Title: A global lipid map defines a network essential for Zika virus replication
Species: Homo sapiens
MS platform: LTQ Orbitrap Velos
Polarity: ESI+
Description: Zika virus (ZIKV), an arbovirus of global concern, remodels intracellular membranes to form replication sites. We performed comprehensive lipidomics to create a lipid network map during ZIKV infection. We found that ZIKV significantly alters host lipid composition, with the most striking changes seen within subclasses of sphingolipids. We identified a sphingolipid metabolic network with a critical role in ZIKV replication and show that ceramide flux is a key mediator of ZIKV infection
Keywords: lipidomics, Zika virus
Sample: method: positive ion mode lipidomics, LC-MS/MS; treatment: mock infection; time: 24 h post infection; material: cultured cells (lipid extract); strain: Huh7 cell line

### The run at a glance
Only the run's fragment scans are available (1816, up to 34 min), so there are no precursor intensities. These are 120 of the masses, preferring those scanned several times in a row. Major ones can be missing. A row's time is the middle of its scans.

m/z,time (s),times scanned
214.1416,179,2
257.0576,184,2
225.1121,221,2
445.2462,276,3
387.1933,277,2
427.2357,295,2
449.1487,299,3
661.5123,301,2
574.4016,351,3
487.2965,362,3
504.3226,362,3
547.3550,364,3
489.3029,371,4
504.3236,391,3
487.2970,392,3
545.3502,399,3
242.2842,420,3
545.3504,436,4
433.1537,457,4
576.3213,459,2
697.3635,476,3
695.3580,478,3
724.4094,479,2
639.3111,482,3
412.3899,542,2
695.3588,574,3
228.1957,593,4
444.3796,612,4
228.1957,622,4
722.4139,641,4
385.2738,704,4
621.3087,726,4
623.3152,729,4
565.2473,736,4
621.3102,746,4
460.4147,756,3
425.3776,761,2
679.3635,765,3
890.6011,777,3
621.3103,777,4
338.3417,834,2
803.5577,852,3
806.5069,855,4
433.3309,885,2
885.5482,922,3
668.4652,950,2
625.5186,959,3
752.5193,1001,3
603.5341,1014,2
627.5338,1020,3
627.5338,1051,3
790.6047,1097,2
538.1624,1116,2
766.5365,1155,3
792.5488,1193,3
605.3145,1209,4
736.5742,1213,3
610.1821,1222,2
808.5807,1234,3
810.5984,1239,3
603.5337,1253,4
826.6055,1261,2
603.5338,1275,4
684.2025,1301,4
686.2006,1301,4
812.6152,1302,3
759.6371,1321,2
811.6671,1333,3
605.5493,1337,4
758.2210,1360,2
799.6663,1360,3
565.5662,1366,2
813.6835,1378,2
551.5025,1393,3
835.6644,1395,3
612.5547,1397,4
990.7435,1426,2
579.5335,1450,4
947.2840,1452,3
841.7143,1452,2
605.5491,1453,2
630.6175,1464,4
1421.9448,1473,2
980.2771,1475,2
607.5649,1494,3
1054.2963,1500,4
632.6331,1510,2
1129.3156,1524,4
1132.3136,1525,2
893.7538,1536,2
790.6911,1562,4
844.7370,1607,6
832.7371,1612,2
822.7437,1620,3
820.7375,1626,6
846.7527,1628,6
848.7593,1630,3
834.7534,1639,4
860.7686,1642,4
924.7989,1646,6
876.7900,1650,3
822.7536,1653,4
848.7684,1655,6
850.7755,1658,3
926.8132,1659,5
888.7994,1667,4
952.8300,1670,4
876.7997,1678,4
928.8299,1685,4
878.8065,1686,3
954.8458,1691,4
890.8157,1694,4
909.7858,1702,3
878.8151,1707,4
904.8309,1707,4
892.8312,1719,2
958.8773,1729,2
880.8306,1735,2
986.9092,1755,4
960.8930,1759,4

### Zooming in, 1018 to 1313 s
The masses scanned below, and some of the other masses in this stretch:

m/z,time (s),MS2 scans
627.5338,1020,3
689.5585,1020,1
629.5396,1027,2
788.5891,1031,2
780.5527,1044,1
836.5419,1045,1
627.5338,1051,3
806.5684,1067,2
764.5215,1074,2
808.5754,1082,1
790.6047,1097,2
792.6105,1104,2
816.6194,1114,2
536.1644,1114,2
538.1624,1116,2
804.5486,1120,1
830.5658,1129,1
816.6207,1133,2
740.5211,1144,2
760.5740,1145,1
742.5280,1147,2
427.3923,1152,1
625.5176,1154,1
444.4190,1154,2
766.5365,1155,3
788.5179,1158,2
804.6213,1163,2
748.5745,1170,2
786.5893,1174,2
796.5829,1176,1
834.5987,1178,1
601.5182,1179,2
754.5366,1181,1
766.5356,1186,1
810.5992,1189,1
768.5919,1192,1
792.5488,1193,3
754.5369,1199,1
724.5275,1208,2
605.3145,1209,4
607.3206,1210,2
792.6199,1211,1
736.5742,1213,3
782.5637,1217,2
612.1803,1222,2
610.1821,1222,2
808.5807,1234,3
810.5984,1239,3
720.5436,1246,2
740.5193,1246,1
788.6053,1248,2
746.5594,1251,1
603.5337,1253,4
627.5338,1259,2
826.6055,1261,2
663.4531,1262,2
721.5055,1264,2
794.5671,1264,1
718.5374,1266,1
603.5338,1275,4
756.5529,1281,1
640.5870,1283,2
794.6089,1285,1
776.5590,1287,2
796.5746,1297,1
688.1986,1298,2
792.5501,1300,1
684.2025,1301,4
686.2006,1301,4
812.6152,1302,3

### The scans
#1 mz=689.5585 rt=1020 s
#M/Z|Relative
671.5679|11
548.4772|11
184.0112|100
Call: Tentative composition C38H78N2O6P+.

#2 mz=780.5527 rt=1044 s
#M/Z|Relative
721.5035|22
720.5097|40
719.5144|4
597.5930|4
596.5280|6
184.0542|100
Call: Tentative composition C44H79NO8P+. Much of the strong signal is not assigned to this ion.

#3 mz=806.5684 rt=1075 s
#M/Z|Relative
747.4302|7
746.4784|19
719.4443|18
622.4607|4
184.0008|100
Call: Likely formula C46H80NO8P ([M+H]+, ion C46H81NO8P+). Confidence 0.86. Class: Glycerophospholipids. This scan alone may not settle the call.
Peak formulas, by exact mass: 184.0008: C3H7NO6P+

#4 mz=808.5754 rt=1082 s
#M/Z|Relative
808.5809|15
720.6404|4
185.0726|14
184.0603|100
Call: Tentative composition C46H81NO8P+. The selected precursor is its M+2 isotope peak. Confidence 0.51.

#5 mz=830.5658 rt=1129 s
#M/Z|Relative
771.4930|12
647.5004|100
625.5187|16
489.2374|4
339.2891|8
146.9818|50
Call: Likely formula C46H82NO8P ([M+Na]+, ion C46H82NNaO8P+). Confidence 0.78. Class: Glycerophospholipids.
Peak formulas, by exact mass: 771.4930: C43H73NaO8P+ | 489.2374: C25H39NaO6P+ | 339.2891: C21H39O3+ | 146.9818: C2H5NaO4P+

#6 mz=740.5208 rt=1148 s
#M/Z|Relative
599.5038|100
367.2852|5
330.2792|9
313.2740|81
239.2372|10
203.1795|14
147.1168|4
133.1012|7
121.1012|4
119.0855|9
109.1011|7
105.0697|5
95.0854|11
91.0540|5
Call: Fragments are those of a phosphatidylethanolamine. Mass fits PE 36:4, C41H74NO8P, as [M+H]+.
Peak formulas, by exact mass: 599.5038: C39H67O4+ | 367.2852: C22H39O4+ | 330.2792: C22H36NO+ | 313.2740: C19H37O3+ | 239.2372: C16H31O+ | 203.1795: C15H23+ | 133.1012: C10H13+ | 119.0855: C9H11+ | 109.1011: C8H13+ | 105.0697: C8H9+ | 95.0854: C7H11+ | 91.0540: C7H7+

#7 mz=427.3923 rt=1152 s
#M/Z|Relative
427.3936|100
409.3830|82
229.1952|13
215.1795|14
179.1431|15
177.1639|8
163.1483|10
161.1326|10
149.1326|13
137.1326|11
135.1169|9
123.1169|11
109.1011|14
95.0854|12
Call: Likely formula C30H50O ([M+H]+, ion C30H51O+). Confidence 0.71. Class: Prenol lipids.
Peak formulas, by exact mass: 427.3936: precursor | 409.3830: C30H49+ | 229.1952: C17H25+ | 215.1795: C16H23+ | 179.1431: C12H19O+ | 177.1639: C13H21+ | 163.1483: C12H19+ | 161.1326: C12H17+ | 149.1326: C11H17+ | 137.1326: C10H17+ | 135.1169: C10H15+ | 123.1169: C9H15+ | 109.1011: C8H13+ | 95.0854: C7H11+
Ranked candidates for C30H50O [M+H]+: 12% obtusifoliol, C=C(CCC(C)C1CCC2(C)C3=C(CCC12C)C1(C)CCC(O)C(C)C1CC3)C(C)C | 7% cycloartenol, CC(C)=CCCC(C)C1CCC2(C)C3CCC4C(C)(C)C(O)CCC45CC35CCC12C | 6% lanosterol, CC(C)=CCCC(C)C1CCC2(C)C3=C(CCC12C)C1(C)CCC(O)C(C)(C)C1CC3 | 6% Citrostadienol, CC=C(CCC(C)C1CCC2C3=CCC4C(C)C(O)CCC4(C)C3CCC21C)C(C)C | 4% C=C(CCC=C(C)CCC=C(C)C)C1CCC2C1(C)CCC1C(C)(C)C(O)CCC12C | 65% other

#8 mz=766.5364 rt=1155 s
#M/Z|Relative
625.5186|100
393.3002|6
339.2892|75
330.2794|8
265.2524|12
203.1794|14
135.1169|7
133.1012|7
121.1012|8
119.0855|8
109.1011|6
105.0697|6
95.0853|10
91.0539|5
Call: phosphatidylethanolamine; PE 38:5; C43H76NO8P; [M+H]+.
Peak formulas, by exact mass: 625.5186: C41H69O4+ | 393.3002: C24H41O4+ | 339.2892: C21H39O3+ | 330.2794: C22H36NO+ | 265.2524: C18H33O+ | 203.1794: C15H23+ | 135.1169: C10H15+ | 133.1012: C10H13+ | 121.1012: C9H13+ | 119.0855: C9H11+ | 109.1011: C8H13+ | 105.0697: C8H9+ | 95.0853: C7H11+ | 91.0539: C7H7+

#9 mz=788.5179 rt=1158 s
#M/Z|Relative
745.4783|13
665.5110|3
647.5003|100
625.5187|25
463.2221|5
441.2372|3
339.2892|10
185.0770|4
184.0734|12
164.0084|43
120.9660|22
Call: Elutes with scan 8, and together they fit one molecule, C43H76NO8P, as [M+H]+ there and [M+Na]+ here. That would make the ion C43H76NNaO8P+.
Peak formulas, by exact mass: 745.4783: C41H71NaO8P+ | 647.5003: C41H68NaO4+ | 463.2221: C23H37NaO6P+ | 339.2892: C21H39O3+ | 164.0084: C2H8NNaO4P+

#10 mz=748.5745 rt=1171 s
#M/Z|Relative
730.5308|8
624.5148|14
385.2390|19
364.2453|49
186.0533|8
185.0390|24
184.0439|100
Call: Ranked ion formulas (unconfirmed): C41H84NO6P2+ 0.32. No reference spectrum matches.

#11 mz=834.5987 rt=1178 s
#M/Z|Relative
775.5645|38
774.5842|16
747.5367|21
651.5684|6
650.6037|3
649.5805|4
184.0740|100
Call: [M+H]+ of PC 40:6, C48H84NO8P (rule-based lipid annotation).
Peak formulas, by exact mass: 775.5645: C46H80O7P+ | 747.5367: C47H74NO4P+• | 184.0740: C5H15NO4P+

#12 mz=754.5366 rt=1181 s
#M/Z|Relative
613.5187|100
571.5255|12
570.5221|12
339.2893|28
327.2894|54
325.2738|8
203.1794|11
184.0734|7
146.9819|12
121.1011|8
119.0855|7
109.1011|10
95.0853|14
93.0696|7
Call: The ion is C42H77NO8P+. Confidence 0.99. Class: Glycerophospholipids.
Peak formulas, by exact mass: 613.5187: C40H69O4+ | 339.2893: C21H39O3+ | 327.2894: C20H39O3+ | 325.2738: C20H37O3+ | 203.1794: C15H23+ | 184.0734: C5H15NO4P+ | 121.1011: C9H13+ | 119.0855: C9H11+ | 109.1011: C8H13+ | 95.0853: C7H11+ | 93.0696: C7H9+

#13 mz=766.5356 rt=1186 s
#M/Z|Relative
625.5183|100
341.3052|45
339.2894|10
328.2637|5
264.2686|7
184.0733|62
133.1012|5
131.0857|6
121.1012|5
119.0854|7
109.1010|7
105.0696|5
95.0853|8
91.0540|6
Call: The ion is C43H77NO8P+. Confidence 1.00. Class: Glycerophospholipids.
Peak formulas, by exact mass: 625.5183: C41H69O4+ | 341.3052: C21H41O3+ | 339.2894: C21H39O3+ | 328.2637: C22H34NO+ | 264.2686: C18H34N+ | 184.0733: C5H15NO4P+ | 133.1012: C10H13+ | 131.0857: C10H11+ | 121.1012: C9H13+ | 119.0854: C9H11+ | 109.1010: C8H13+ | 105.0696: C8H9+ | 95.0853: C7H11+ | 91.0540: C7H7+

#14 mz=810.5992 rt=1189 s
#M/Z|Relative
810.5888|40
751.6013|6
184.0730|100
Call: phosphatidylcholine; PC 38:4; C46H84NO8P; [M+H]+.
Peak formulas, by exact mass: 751.6013: C45H84O6P+ | 184.0730: C5H15NO4P+

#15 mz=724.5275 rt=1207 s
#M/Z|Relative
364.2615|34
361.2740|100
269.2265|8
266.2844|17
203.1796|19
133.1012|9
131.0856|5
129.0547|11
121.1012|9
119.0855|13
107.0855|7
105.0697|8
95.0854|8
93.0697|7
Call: The ion is C41H75NO7P+. Confidence 1.00. Class: Glycerophospholipids.
Peak formulas, by exact mass: 364.2615: C18H39NO4P+ | 361.2740: C23H37O3+ | 269.2265: C20H29+ | 266.2844: C18H36N+ | 203.1796: C15H23+ | 133.1012: C10H13+ | 131.0856: C10H11+ | 129.0547: C6H9O3+ | 121.1012: C9H13+ | 119.0855: C9H11+ | 107.0855: C8H11+ | 105.0697: C8H9+ | 95.0854: C7H11+ | 93.0697: C7H9+

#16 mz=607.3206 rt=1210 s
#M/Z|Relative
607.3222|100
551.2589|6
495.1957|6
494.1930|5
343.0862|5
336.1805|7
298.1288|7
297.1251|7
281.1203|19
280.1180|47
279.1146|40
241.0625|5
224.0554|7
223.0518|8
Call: Tentative composition C33H51O6P2+. The selected precursor is its M+2 isotope peak.

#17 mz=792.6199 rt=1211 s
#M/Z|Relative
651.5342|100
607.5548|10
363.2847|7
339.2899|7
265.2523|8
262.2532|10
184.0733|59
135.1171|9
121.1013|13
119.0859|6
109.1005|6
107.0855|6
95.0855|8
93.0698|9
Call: Fragments with one fitting formula: 135.1171 C10H15+, 121.1013 C9H13+, 119.0859 C9H11+, 109.1005 C8H13+, 107.0855 C8H11+, 95.0855 C7H11+, 93.0698 C7H9+. No formula scored well. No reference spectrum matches.

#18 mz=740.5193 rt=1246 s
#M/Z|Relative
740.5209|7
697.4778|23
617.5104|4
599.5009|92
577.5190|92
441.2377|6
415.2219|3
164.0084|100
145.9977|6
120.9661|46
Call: Likely formula C39H76NO8P ([M+Na]+, ion C39H76NNaO8P+). Confidence 0.92. Class: Glycerophospholipids.
Peak formulas, by exact mass: 740.5209: precursor | 697.4778: C37H71NaO8P+ | 599.5009: C37H68NaO4+ | 441.2377: C21H39NaO6P+ | 164.0084: C2H8NNaO4P+ | 145.9977: C2H6NNaO3P+

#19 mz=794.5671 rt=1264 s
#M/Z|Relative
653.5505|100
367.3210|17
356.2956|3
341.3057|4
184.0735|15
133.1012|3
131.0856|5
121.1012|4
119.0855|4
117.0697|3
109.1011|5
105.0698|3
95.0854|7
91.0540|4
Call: The ion is C45H81NO8P+. Confidence 1.00. Class: Glycerophospholipids.
Peak formulas, by exact mass: 653.5505: C43H73O4+ | 367.3210: C23H43O3+ | 184.0735: C5H15NO4P+ | 131.0856: C10H11+ | 119.0855: C9H11+ | 109.1011: C8H13+ | 95.0854: C7H11+ | 91.0540: C7H7+

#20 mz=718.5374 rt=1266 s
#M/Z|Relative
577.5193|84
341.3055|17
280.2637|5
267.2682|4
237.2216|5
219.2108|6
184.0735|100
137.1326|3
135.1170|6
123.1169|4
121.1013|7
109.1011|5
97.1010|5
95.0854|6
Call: The ion is C39H77NO8P+. Confidence 1.00. Class: Glycerophospholipids.
Peak formulas, by exact mass: 577.5193: C37H69O4+ | 341.3055: C21H41O3+ | 280.2637: C18H34NO+ | 237.2216: C16H29O+ | 219.2108: C16H27+ | 184.0735: C5H15NO4P+ | 135.1170: C10H15+ | 123.1169: C9H15+ | 121.1013: C9H13+ | 109.1011: C8H13+ | 97.1010: C7H13+ | 95.0854: C7H11+

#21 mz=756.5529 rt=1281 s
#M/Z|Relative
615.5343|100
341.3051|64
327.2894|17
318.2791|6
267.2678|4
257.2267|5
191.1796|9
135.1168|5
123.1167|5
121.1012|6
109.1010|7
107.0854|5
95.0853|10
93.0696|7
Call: Fragments are those of a phosphatidylethanolamine. Mass fits PE 37:3, C42H78NO8P, as [M+H]+. Sum composition; the individual chains are not resolved.
Peak formulas, by exact mass: 615.5343: C40H71O4+ | 341.3051: C21H41O3+ | 327.2894: C20H39O3+ | 318.2791: C21H36NO+ | 267.2678: C18H35O+ | 257.2267: C19H29+ | 191.1796: C14H23+ | 135.1168: C10H15+ | 123.1167: C9H15+ | 121.1012: C9H13+ | 109.1010: C8H13+ | 107.0854: C8H11+ | 95.0853: C7H11+ | 93.0696: C7H9+

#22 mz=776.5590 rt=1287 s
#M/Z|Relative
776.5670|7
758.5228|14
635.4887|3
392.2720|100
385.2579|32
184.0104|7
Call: The ion is C45H79NO7P+. Confidence 0.97. Class: Glycerophospholipids. This scan alone may not settle the call.
Peak formulas, by exact mass: 776.5670: precursor | 758.5228: C45H75O7P+•

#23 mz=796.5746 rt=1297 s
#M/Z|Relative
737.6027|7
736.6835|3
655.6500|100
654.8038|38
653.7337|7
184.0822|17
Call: Tentative composition C45H81NO8P+. The selected precursor is its M+2 isotope peak.

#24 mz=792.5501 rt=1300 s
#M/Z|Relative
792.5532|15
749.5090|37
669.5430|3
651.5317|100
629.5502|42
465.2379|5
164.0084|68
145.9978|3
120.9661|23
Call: Likely formula C43H80NO8P ([M+Na]+, ion C43H80NNaO8P+). Confidence 0.96. Class: Glycerophospholipids.
Peak formulas, by exact mass: 792.5532: precursor | 749.5090: C41H75NaO8P+ | 651.5317: C41H72NaO4+ | 465.2379: C23H39NaO6P+ | 164.0084: C2H8NNaO4P+

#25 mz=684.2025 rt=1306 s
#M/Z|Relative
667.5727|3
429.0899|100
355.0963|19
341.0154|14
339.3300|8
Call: Reads as siloxane background ion. This scan alone may not settle the call. Confidence 0.93.

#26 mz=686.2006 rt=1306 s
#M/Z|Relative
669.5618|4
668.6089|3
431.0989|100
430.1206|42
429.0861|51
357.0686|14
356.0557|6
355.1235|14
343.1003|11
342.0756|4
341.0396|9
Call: Reads as siloxane background ion. This scan alone may not settle the call. Confidence 0.93.

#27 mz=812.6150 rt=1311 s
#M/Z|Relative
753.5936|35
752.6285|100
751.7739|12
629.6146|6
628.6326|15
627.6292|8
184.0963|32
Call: Probably PC 38:3, C46H86NO8P, as [M+H]+. Confidence 0.70.
Peak formulas, by exact mass: 627.6292: C40H83O4+ | 184.0963: C9H14NO3+

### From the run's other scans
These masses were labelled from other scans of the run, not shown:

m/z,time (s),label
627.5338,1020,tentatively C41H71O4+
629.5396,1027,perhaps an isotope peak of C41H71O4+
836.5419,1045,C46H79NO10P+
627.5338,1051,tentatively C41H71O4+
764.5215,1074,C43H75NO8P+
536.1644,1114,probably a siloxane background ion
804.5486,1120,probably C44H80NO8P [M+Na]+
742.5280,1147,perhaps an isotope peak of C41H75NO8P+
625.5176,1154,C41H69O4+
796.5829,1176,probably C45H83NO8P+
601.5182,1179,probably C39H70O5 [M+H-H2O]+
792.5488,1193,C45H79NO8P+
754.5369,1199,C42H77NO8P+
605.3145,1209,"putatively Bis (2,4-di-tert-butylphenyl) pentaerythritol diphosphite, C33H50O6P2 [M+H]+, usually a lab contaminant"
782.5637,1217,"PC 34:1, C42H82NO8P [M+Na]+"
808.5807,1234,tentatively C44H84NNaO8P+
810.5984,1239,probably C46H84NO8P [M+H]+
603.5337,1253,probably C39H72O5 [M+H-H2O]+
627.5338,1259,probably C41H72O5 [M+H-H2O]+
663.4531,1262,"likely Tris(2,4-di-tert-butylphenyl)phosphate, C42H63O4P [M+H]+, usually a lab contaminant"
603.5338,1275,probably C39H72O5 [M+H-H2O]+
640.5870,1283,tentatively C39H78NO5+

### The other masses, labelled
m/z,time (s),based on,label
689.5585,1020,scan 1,tentatively C38H78N2O6P+
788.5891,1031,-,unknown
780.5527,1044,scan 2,tentatively C44H79NO8P+ (the spectrum may be mixed)
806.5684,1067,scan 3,probably C46H80NO8P [M+H]+
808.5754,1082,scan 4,perhaps an isotope peak of C46H81NO8P+
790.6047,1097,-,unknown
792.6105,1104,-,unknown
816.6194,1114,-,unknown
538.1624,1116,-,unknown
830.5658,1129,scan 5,probably C46H82NO8P [M+Na]+
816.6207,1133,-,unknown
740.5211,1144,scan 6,"PE 36:4, C41H74NO8P [M+H]+"
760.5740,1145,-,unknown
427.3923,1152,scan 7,probably C30H50O [M+H]+
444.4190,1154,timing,probably [M+NH4]+ of the molecule that gives 427.3923 (C30H50O)
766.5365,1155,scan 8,"PE 38:5, C43H76NO8P [M+H]+"
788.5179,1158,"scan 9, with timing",probably [M+Na]+ of the molecule that gives 766.5365 (PE 38:5)
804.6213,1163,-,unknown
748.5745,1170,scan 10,unknown
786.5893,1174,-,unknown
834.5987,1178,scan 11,"PC 40:6, C48H84NO8P [M+H]+"
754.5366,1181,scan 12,C42H77NO8P+
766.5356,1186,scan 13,C43H77NO8P+
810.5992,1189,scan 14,"PC 38:4, C46H84NO8P [M+H]+"
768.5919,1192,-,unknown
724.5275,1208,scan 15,C41H75NO7P+
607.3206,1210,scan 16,perhaps an isotope peak of C33H51O6P2+
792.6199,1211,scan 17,unknown
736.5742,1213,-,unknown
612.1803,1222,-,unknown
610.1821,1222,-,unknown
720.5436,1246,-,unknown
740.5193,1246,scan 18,probably C39H76NO8P [M+Na]+
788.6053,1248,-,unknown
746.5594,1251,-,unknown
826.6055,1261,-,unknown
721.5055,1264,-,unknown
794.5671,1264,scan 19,C45H81NO8P+
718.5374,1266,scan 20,C39H77NO8P+
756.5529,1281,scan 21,"PE 37:3, C42H78NO8P [M+H]+"
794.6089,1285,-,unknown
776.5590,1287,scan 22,probably C45H79NO7P+
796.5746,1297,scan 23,perhaps an isotope peak of C45H81NO8P+
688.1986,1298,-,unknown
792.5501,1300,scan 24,probably C43H80NO8P [M+Na]+
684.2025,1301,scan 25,probably a siloxane background ion
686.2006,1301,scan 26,probably a siloxane background ion
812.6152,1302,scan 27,"likely PC 38:3, C46H86NO8P [M+H]+"

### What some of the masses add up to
- At 1152 s, 2 masses probably come from one molecule, C30H50O: 427.3923 [M+H]+ and 444.4190 [M+NH4]+.
- At 1155 s, 2 masses probably come from one molecule, PE 38:5 (C43H76NO8P): 766.5365 [M+H]+ and 788.5179 [M+Na]+.